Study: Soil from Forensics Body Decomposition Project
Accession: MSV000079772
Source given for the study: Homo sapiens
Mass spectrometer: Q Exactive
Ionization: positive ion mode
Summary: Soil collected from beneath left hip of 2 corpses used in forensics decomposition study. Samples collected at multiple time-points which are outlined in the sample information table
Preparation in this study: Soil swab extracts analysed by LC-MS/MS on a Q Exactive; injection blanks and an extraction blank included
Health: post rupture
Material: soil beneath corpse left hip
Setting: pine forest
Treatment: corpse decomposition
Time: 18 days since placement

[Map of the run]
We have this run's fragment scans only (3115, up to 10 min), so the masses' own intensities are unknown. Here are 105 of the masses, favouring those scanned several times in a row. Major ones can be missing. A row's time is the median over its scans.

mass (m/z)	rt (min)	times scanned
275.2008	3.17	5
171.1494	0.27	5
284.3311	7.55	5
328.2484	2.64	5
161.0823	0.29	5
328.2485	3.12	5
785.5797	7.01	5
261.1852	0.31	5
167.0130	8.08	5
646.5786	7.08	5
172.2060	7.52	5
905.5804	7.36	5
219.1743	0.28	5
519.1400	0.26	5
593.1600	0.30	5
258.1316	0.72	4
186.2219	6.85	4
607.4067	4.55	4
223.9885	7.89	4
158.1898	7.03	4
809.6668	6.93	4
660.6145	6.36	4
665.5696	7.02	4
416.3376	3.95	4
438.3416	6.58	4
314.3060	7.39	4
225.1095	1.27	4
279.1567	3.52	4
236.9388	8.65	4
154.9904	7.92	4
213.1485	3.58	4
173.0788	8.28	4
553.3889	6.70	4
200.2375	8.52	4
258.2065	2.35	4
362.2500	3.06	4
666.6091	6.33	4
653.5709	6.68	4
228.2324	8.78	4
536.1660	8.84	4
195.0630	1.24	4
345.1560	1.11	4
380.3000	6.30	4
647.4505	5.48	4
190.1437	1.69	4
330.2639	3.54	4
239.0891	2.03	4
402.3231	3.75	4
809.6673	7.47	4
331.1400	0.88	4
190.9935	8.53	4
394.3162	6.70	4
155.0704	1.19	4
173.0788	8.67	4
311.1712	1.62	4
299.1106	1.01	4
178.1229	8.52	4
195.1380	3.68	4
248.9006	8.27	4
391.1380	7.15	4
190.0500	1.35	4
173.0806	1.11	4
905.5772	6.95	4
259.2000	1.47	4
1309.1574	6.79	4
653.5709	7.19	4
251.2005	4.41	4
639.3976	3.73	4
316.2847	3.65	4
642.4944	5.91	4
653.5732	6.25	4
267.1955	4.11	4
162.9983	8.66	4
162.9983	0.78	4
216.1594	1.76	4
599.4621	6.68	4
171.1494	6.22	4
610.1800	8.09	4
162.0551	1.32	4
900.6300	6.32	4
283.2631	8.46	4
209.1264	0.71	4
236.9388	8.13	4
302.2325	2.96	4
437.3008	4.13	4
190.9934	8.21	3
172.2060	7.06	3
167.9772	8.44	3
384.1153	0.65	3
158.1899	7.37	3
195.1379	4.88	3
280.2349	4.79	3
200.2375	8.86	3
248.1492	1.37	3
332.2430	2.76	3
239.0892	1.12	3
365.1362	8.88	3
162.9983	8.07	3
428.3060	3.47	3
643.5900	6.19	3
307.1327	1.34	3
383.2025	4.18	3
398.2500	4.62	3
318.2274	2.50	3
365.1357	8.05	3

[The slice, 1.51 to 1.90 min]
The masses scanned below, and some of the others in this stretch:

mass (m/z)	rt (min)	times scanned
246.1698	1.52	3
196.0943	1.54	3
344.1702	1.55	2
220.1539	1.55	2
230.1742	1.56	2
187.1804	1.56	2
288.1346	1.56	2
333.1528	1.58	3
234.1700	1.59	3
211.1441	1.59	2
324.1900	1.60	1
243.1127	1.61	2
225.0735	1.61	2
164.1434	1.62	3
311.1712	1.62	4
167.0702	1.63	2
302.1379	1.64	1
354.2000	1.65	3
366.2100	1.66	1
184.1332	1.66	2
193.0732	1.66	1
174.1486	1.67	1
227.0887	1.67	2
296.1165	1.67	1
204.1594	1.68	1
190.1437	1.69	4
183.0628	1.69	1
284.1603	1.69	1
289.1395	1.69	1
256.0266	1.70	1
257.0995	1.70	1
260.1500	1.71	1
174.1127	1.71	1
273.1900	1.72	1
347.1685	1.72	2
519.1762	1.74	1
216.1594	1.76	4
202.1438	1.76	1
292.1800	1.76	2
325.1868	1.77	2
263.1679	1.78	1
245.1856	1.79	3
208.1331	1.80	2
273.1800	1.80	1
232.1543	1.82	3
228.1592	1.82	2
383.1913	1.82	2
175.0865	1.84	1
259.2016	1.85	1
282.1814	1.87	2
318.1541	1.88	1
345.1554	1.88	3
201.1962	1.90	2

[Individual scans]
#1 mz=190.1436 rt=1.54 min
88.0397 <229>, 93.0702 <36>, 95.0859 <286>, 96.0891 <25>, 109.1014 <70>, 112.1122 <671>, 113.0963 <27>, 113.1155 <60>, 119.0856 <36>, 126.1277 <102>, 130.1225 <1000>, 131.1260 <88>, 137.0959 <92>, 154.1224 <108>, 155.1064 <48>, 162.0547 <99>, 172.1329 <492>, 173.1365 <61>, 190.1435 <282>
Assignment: Composition C9H20NO3+; not identified further. (p = 1.00). Likely class: Carboxylic acids and derivatives.
Fragment ions:
- m/z 88.0397 C3H6NO2+
- m/z 95.0859 C7H11+
- m/z 109.1014 C8H13+
- m/z 112.1122 C7H14N+
- m/z 126.1277 C8H16N+
- m/z 130.1225 C7H16NO+
- m/z 137.0959 C9H13O+
- m/z 154.1224 C9H16NO+
- m/z 155.1064 C9H15O2+
- m/z 172.1329 C9H18NO2+
- m/z 190.1435 C9H20NO3+ (precursor)

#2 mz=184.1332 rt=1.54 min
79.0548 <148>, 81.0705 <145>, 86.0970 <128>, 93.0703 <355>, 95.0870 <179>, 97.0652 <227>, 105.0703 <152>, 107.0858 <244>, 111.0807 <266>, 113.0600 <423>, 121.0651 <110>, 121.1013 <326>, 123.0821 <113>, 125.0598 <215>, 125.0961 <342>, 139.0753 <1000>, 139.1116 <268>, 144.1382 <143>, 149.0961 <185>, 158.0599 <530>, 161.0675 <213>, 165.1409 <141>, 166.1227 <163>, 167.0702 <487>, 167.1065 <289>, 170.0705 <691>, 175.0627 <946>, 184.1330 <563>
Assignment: Composition C10H18NO2+; not identified further. May be an in-source fragment. (p = 0.98).
Fragment ions:
- m/z 79.0548 C6H7+
- m/z 81.0705 C6H9+
- m/z 86.0970 C5H12N+
- m/z 93.0703 C7H9+
- m/z 97.0652 C6H9O+
- m/z 105.0703 C8H9+
- m/z 107.0858 C8H11+
- m/z 111.0807 C7H11O+
- m/z 113.0600 C6H9O2+
- m/z 121.0651 C8H9O+
- m/z 125.0598 C7H9O2+
- m/z 139.0753 C8H11O2+
- m/z 139.1116 C9H15O+
- m/z 149.0961 C10H13O+
- m/z 166.1227 C10H16NO+
- m/z 167.1065 C10H15O2+
- m/z 184.1330 C10H18NO2+ (precursor)

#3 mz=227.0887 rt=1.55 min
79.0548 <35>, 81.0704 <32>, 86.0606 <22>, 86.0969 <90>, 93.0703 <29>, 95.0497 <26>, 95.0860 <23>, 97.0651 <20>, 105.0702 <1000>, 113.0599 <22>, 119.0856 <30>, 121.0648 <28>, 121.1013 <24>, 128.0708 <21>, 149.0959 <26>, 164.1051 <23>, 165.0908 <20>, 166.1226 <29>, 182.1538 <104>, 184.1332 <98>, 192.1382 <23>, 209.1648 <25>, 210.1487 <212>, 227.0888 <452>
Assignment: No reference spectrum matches. Candidate ion formulas, none certain: C15H15S+ 0.23.

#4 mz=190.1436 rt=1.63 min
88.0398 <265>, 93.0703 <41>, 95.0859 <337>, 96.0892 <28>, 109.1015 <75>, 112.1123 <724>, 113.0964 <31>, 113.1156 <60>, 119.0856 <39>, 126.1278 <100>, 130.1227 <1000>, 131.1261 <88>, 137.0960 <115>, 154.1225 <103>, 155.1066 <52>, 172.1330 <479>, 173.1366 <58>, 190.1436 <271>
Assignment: Composition C9H20NO3+; not identified further. (p = 1.00). Likely class: Carboxylic acids and derivatives.
Fragment ions:
- m/z 88.0398 C3H6NO2+
- m/z 93.0703 C7H9+
- m/z 95.0859 C7H11+
- m/z 109.1015 C8H13+
- m/z 112.1123 C7H14N+
- m/z 126.1278 C8H16N+
- m/z 130.1227 C7H16NO+
- m/z 137.0960 C9H13O+
- m/z 154.1225 C9H16NO+
- m/z 155.1066 C9H15O2+
- m/z 172.1330 C9H18NO2+
- m/z 190.1436 C9H20NO3+ (precursor)

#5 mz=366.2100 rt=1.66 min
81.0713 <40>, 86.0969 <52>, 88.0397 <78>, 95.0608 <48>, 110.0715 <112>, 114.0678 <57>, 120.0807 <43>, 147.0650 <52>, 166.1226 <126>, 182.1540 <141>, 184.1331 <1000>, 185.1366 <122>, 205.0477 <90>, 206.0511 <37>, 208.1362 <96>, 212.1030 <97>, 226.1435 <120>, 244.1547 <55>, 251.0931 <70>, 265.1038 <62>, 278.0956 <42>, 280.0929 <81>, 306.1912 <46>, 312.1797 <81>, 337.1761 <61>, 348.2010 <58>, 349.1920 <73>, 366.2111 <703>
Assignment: Composition C14H33NNaO8+; not identified further. Another ion of the same compound would help confirm this. (p = 0.95).
Fragment ions:
- m/z 86.0969 C5H12N+
- m/z 88.0397 C3H6NO2+
- m/z 120.0807 C8H10N+
- m/z 147.0650 C6H11O4+
- m/z 166.1226 C10H16NO+
- m/z 182.1540 C11H20NO+
- m/z 184.1331 C10H18NO2+
- m/z 226.1435 C12H20NO3+
- m/z 244.1547 C12H22NO4+
- m/z 306.1912 C14H28NO6+
- m/z 348.2010 C14H31NNaO7+
- m/z 366.2111 C14H33NNaO8+ (precursor)

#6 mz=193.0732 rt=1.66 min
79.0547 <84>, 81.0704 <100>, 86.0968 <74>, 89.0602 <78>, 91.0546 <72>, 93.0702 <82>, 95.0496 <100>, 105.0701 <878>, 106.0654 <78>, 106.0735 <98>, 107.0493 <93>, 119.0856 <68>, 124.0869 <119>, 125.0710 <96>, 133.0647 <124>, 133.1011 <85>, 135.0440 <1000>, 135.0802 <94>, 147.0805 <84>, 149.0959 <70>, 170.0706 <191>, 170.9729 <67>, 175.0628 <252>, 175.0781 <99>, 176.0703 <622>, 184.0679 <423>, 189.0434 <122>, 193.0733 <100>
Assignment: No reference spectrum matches. No formula scored well. Precursor loses H2O to 175.0628. Low-mass fragments fit 125.0710 C6H9N2O+, 119.0856 C9H11+, 91.0546 C7H7+, 89.0602 C4H9O2+, 86.0968 C5H12N+, 81.0704 C6H9+.

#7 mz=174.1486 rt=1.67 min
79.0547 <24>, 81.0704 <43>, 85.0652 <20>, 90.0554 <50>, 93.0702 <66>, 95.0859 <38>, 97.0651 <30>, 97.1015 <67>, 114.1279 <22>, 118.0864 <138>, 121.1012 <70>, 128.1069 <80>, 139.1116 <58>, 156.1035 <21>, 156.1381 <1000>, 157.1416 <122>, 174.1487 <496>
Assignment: Composition C9H20NO2+; not identified further. (p = 1.00).
Fragment ions:
- m/z 81.0704 C6H9+
- m/z 90.0554 C3H8NO2+
- m/z 93.0702 C7H9+
- m/z 97.1015 C7H13+
- m/z 118.0864 C5H12NO2+
- m/z 128.1069 C7H14NO+
- m/z 139.1116 C9H15O+
- m/z 156.1381 C9H18NO+
- m/z 174.1487 C9H20NO2+ (precursor)

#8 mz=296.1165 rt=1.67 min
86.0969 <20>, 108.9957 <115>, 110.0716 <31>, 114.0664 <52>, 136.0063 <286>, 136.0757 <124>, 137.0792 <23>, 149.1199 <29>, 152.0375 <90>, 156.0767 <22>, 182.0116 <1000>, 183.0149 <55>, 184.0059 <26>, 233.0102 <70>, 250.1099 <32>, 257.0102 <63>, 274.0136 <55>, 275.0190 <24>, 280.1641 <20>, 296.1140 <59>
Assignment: Likely formula C11H21NO6S ([M+H]+, ion C11H22NO6S+). (p = 0.85). Likely class: Carboxylic acids and derivatives.
Fragment ions:
- m/z 108.9957 C2H5O3S+
- m/z 136.0063 C3H6NO3S+
- m/z 136.0757 C8H10NO+
- m/z 152.0375 C4H10NO3S+
- m/z 182.0116 C4H8NO5S+
- m/z 296.1140 C11H22NO6S+ (precursor)
Structure candidates for C11H21NO6S [M+H]+, most likely first:
- 19% CCCCCC(=O)CC(NCCS(=O)(=O)O)C(=O)O (in silico)
- 81% not listed

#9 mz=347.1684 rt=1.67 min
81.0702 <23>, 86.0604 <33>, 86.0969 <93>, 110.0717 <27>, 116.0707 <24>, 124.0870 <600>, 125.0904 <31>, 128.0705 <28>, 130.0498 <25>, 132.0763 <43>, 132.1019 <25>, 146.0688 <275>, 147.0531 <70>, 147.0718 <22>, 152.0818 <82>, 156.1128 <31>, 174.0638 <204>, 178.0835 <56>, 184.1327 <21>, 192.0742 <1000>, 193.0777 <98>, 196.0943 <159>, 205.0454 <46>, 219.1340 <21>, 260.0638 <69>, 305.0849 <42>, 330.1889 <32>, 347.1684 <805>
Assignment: Likely formula C15H24N4O4 ([M+Na]+, ion C15H24N4NaO4+). (p = 0.98).
Fragment ions:
- m/z 86.0969 C5H12N+
- m/z 124.0870 C6H10N3+
- m/z 132.0763 C4H10N3O2+
- m/z 146.0688 C6H9N3Na+
- m/z 147.0531 C6H8N2NaO+
- m/z 152.0818 C7H10N3O+
- m/z 174.0638 C7H9N3NaO+
- m/z 192.0742 C7H11N3NaO2+
- m/z 196.0943 C8H15NNaO3+
- m/z 260.0638 C10H11N3NaO4+
- m/z 347.1684 C15H24N4NaO4+ (precursor)

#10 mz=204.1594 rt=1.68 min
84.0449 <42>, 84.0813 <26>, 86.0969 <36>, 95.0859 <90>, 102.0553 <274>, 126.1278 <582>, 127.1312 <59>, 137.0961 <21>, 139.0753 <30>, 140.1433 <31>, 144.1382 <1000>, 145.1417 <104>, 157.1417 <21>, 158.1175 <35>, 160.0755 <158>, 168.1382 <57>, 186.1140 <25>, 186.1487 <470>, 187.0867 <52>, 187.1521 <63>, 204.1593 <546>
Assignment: Likely formula C10H21NO3 ([M+H]+, ion C10H22NO3+). (p = 0.96). Likely class: Carboxylic acids and derivatives.
Fragment ions:
- m/z 84.0449 C4H6NO+
- m/z 95.0859 C7H11+
- m/z 102.0553 C4H8NO2+
- m/z 126.1278 C8H16N+
- m/z 144.1382 C8H18NO+
- m/z 168.1382 C10H18NO+
- m/z 186.1487 C10H20NO2+
- m/z 204.1593 C10H22NO3+ (precursor)

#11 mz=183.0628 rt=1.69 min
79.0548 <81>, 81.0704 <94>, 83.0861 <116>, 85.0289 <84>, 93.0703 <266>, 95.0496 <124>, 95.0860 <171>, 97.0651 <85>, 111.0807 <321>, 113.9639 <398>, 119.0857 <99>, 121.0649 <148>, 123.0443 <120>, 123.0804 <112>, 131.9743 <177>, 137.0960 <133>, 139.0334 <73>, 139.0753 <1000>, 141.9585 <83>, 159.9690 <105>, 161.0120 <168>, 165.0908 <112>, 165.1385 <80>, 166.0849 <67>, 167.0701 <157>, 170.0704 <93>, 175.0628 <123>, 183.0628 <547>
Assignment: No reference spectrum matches. No formula scored well. Low-mass fragments fit 111.0807 C7H11O+, 97.0651 C6H9O+, 85.0289 C4H5O2+, 83.0861 C6H11+, 81.0704 C6H9+.

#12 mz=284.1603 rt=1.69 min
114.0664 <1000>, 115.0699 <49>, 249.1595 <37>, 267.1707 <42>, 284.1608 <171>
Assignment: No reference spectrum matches. Candidate ion formulas, none certain: C13H22N3O4+ 0.46. Low-mass fragments fit 114.0664 C4H8N3O+.

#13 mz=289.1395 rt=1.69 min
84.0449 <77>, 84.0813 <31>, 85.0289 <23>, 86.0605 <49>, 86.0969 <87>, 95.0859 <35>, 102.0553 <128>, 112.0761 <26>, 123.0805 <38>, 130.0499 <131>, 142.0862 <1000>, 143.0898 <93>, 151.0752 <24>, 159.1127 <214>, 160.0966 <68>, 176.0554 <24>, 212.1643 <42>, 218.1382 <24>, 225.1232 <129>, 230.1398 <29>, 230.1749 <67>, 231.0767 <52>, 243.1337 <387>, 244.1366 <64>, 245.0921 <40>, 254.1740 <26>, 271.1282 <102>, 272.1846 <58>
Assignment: Likely formula C12H20N2O6 ([M+H]+, ion C12H21N2O6+). (p = 0.94). Likely class: Carboxylic acids and derivatives.
Fragment ions:
- m/z 84.0449 C4H6NO+
- m/z 86.0605 C4H8NO+
- m/z 86.0969 C5H12N+
- m/z 102.0553 C4H8NO2+
- m/z 130.0499 C5H8NO3+
- m/z 142.0862 C7H12NO2+
- m/z 159.1127 C7H15N2O2+
- m/z 160.0966 C7H14NO3+
- m/z 225.1232 C11H17N2O3+
- m/z 243.1337 C11H19N2O4+
- m/z 271.1282 C12H19N2O5+

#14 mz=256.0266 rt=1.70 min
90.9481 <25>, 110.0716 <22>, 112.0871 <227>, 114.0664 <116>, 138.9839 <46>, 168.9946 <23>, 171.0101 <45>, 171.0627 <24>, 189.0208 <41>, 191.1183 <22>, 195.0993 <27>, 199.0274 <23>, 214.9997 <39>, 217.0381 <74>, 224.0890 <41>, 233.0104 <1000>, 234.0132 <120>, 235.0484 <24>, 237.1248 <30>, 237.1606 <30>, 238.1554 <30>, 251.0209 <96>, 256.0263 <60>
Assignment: Reads as iron adduct ion (FeC9H14NO4+). (p = 0.76)

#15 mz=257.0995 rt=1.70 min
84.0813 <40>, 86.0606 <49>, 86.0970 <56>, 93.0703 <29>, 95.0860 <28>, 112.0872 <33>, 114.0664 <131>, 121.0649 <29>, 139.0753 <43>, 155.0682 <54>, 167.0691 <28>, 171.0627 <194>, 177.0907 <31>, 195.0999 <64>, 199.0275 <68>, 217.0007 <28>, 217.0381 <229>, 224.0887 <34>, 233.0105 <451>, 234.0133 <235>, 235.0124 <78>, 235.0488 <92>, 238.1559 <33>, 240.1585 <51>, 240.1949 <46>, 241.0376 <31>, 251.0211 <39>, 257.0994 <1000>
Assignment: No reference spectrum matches. No formula scored well. Low-mass fragments fit 121.0649 C8H9O+, 114.0664 C4H8N3O+, 112.0872 C5H10N3+, 95.0860 C7H11+, 93.0703 C7H9+, 86.0970 C5H12N+, 86.0606 C4H8NO+.

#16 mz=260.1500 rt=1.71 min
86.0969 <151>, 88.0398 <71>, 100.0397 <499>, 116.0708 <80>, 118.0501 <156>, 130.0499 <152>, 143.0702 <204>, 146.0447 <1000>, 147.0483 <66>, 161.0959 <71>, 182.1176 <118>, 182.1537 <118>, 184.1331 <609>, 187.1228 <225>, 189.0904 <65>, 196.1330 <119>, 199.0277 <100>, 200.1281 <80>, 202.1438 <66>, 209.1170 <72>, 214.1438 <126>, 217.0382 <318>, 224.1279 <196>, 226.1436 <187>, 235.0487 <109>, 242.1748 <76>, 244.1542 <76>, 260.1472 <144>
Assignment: Tentative composition C12H22NO5+. (p = 0.75).
Fragment ions:
- m/z 86.0969 C5H12N+
- m/z 88.0398 C3H6NO2+
- m/z 100.0397 C4H6NO2+
- m/z 116.0708 C5H10NO2+
- m/z 118.0501 C4H8NO3+
- m/z 130.0499 C5H8NO3+
- m/z 143.0702 C7H11O3+
- m/z 146.0447 C5H8NO4+
- m/z 161.0959 C11H13O+
- m/z 182.1176 C10H16NO2+
- m/z 182.1537 C11H20NO+
- m/z 184.1331 C10H18NO2+
- m/z 189.0904 C12H13O2+
- m/z 196.1330 C11H18NO2+
- m/z 200.1281 C10H18NO3+
- m/z 202.1438 C10H20NO3+
- m/z 214.1438 C11H20NO3+
- m/z 224.1279 C12H18NO3+
- m/z 260.1472 C12H22NO5+ (precursor)

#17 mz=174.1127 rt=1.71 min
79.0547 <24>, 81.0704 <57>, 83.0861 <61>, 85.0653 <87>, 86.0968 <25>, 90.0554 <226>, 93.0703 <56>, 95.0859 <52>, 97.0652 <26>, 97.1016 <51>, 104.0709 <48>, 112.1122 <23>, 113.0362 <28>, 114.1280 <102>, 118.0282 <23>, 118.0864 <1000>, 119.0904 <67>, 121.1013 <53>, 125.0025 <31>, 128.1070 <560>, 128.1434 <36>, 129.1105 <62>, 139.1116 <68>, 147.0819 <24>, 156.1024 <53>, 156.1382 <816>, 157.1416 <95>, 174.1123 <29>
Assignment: Tentative composition C8H16NO3+. This spectrum alone may not be enough to confirm it. (p = 0.75).
Fragment ions:
- m/z 81.0704 C6H9+
- m/z 83.0861 C6H11+
- m/z 85.0653 C5H9O+
- m/z 90.0554 C3H8NO2+
- m/z 93.0703 C7H9+
- m/z 95.0859 C7H11+
- m/z 97.1016 C7H13+
- m/z 104.0709 C4H10NO2+
- m/z 118.0864 C5H12NO2+
- m/z 128.1070 C7H14NO+
- m/z 156.1024 C8H14NO2+
- m/z 174.1123 C8H16NO3+ (precursor)

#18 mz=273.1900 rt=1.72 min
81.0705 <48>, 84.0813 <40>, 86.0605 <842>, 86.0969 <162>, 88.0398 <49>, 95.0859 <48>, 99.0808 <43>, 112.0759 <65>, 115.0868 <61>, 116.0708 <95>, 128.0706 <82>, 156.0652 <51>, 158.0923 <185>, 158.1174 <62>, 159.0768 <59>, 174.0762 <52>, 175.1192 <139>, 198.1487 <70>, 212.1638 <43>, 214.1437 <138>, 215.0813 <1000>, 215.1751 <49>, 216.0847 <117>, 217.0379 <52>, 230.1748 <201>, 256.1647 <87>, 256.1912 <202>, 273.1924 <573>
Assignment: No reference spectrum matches. No formula scored well. Low-mass fragments fit 86.0969 C5H12N+. Often a marker: 86.0969 (leucine or isoleucine immonium); isomers are possible.

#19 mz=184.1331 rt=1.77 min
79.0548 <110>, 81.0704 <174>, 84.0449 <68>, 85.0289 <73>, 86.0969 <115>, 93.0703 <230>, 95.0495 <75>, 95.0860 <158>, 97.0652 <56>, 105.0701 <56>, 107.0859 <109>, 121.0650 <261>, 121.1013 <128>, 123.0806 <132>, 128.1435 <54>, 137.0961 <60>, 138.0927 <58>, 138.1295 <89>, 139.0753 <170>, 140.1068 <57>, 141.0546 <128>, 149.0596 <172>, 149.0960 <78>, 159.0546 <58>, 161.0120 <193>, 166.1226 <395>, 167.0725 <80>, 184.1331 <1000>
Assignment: Composition C10H18NO2+; not identified further. (p = 1.00).
Fragment ions:
- m/z 79.0548 C6H7+
- m/z 81.0704 C6H9+
- m/z 85.0289 C4H5O2+
- m/z 93.0703 C7H9+
- m/z 95.0495 C6H7O+
- m/z 95.0860 C7H11+
- m/z 97.0652 C6H9O+
- m/z 105.0701 C8H9+
- m/z 107.0859 C8H11+
- m/z 121.0650 C8H9O+
- m/z 123.0806 C8H11O+
- m/z 137.0961 C9H13O+
- m/z 139.0753 C8H11O2+
- m/z 149.0960 C10H13O+
- m/z 166.1226 C10H16NO+
- m/z 184.1331 C10H18NO2+ (precursor)

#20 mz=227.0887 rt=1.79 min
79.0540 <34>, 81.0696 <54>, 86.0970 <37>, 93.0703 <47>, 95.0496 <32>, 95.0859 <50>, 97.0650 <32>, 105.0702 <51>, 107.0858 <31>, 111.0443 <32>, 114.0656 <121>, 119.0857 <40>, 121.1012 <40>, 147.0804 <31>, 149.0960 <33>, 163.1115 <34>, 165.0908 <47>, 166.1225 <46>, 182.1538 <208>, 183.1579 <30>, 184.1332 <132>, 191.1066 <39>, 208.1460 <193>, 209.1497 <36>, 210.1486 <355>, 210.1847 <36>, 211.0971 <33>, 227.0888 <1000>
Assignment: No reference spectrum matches. No formula scored well. Low-mass fragments fit 97.0650 C6H9O+, 95.0859 C7H11+, 81.0696 C6H9+.

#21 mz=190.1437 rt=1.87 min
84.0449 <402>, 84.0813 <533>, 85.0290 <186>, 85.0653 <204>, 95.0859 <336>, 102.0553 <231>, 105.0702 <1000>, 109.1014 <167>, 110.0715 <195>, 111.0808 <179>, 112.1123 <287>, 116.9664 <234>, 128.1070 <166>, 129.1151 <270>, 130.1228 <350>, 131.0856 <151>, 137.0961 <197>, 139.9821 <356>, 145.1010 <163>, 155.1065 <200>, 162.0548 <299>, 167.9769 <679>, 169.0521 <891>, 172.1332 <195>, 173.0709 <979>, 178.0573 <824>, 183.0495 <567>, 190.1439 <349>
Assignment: Composition C9H20NO3+; not identified further.

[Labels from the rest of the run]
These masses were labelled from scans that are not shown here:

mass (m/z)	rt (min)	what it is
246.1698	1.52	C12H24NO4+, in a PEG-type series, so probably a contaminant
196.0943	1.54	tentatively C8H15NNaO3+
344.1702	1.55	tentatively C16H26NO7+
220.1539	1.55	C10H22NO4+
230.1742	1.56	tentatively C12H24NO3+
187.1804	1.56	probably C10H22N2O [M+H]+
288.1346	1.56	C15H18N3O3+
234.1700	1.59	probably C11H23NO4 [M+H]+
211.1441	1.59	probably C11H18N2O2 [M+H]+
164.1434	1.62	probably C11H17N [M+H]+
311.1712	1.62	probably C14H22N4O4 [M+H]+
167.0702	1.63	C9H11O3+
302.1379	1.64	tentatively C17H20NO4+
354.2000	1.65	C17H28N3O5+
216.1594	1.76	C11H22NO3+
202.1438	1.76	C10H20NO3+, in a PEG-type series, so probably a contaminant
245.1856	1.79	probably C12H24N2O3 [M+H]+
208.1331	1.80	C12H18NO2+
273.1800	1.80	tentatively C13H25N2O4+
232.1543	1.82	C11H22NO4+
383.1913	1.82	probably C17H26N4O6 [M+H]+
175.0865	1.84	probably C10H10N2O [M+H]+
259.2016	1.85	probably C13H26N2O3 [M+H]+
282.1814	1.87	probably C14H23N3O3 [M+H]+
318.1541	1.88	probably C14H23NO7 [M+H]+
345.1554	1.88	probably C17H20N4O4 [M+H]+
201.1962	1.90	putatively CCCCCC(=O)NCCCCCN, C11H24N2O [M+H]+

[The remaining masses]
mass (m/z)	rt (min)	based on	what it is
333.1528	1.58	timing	probably [M+Na]+ of the molecule that gives 311.1712 (C14H22N4O4)
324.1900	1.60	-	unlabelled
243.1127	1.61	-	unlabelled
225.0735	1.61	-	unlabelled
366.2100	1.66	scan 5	probably C14H33NNaO8+
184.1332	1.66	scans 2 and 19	C10H18NO2+
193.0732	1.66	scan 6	unlabelled
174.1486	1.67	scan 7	C9H20NO2+
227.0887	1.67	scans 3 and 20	unlabelled
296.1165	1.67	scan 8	probably C11H21NO6S [M+H]+
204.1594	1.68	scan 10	probably C10H21NO3 [M+H]+
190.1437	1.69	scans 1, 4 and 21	C9H20NO3+
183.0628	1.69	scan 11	unlabelled
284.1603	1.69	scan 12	unlabelled
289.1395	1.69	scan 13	probably C12H20N2O6 [M+H]+
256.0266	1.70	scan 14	probably an iron adduct ion
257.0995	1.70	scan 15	unlabelled
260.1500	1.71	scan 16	tentatively C12H22NO5+
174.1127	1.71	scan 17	tentatively C8H16NO3+
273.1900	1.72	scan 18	unlabelled
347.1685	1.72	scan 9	probably C15H24N4O4 [M+Na]+
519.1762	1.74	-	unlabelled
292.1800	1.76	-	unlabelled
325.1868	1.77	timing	probably [M+H]+ of the molecule that gives 347.1685 (C15H24N4O4)
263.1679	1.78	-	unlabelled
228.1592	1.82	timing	probably [M+H-NH3]+ of the molecule that gives 245.1856 (C12H24N2O3)

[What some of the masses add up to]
- At 1.62 min, 2 masses probably come from one molecule, C14H22N4O4: 311.1712 [M+H]+ and 333.1528 [M+Na]+.
- At 1.72 min, 2 masses probably come from one molecule, C15H24N4O4: 347.1685 [M+Na]+ and 325.1868 [M+H]+.
- At 1.79 min, 2 masses probably come from one molecule, C12H24N2O3: 245.1856 [M+H]+ and 228.1592 [M+H-NH3]+.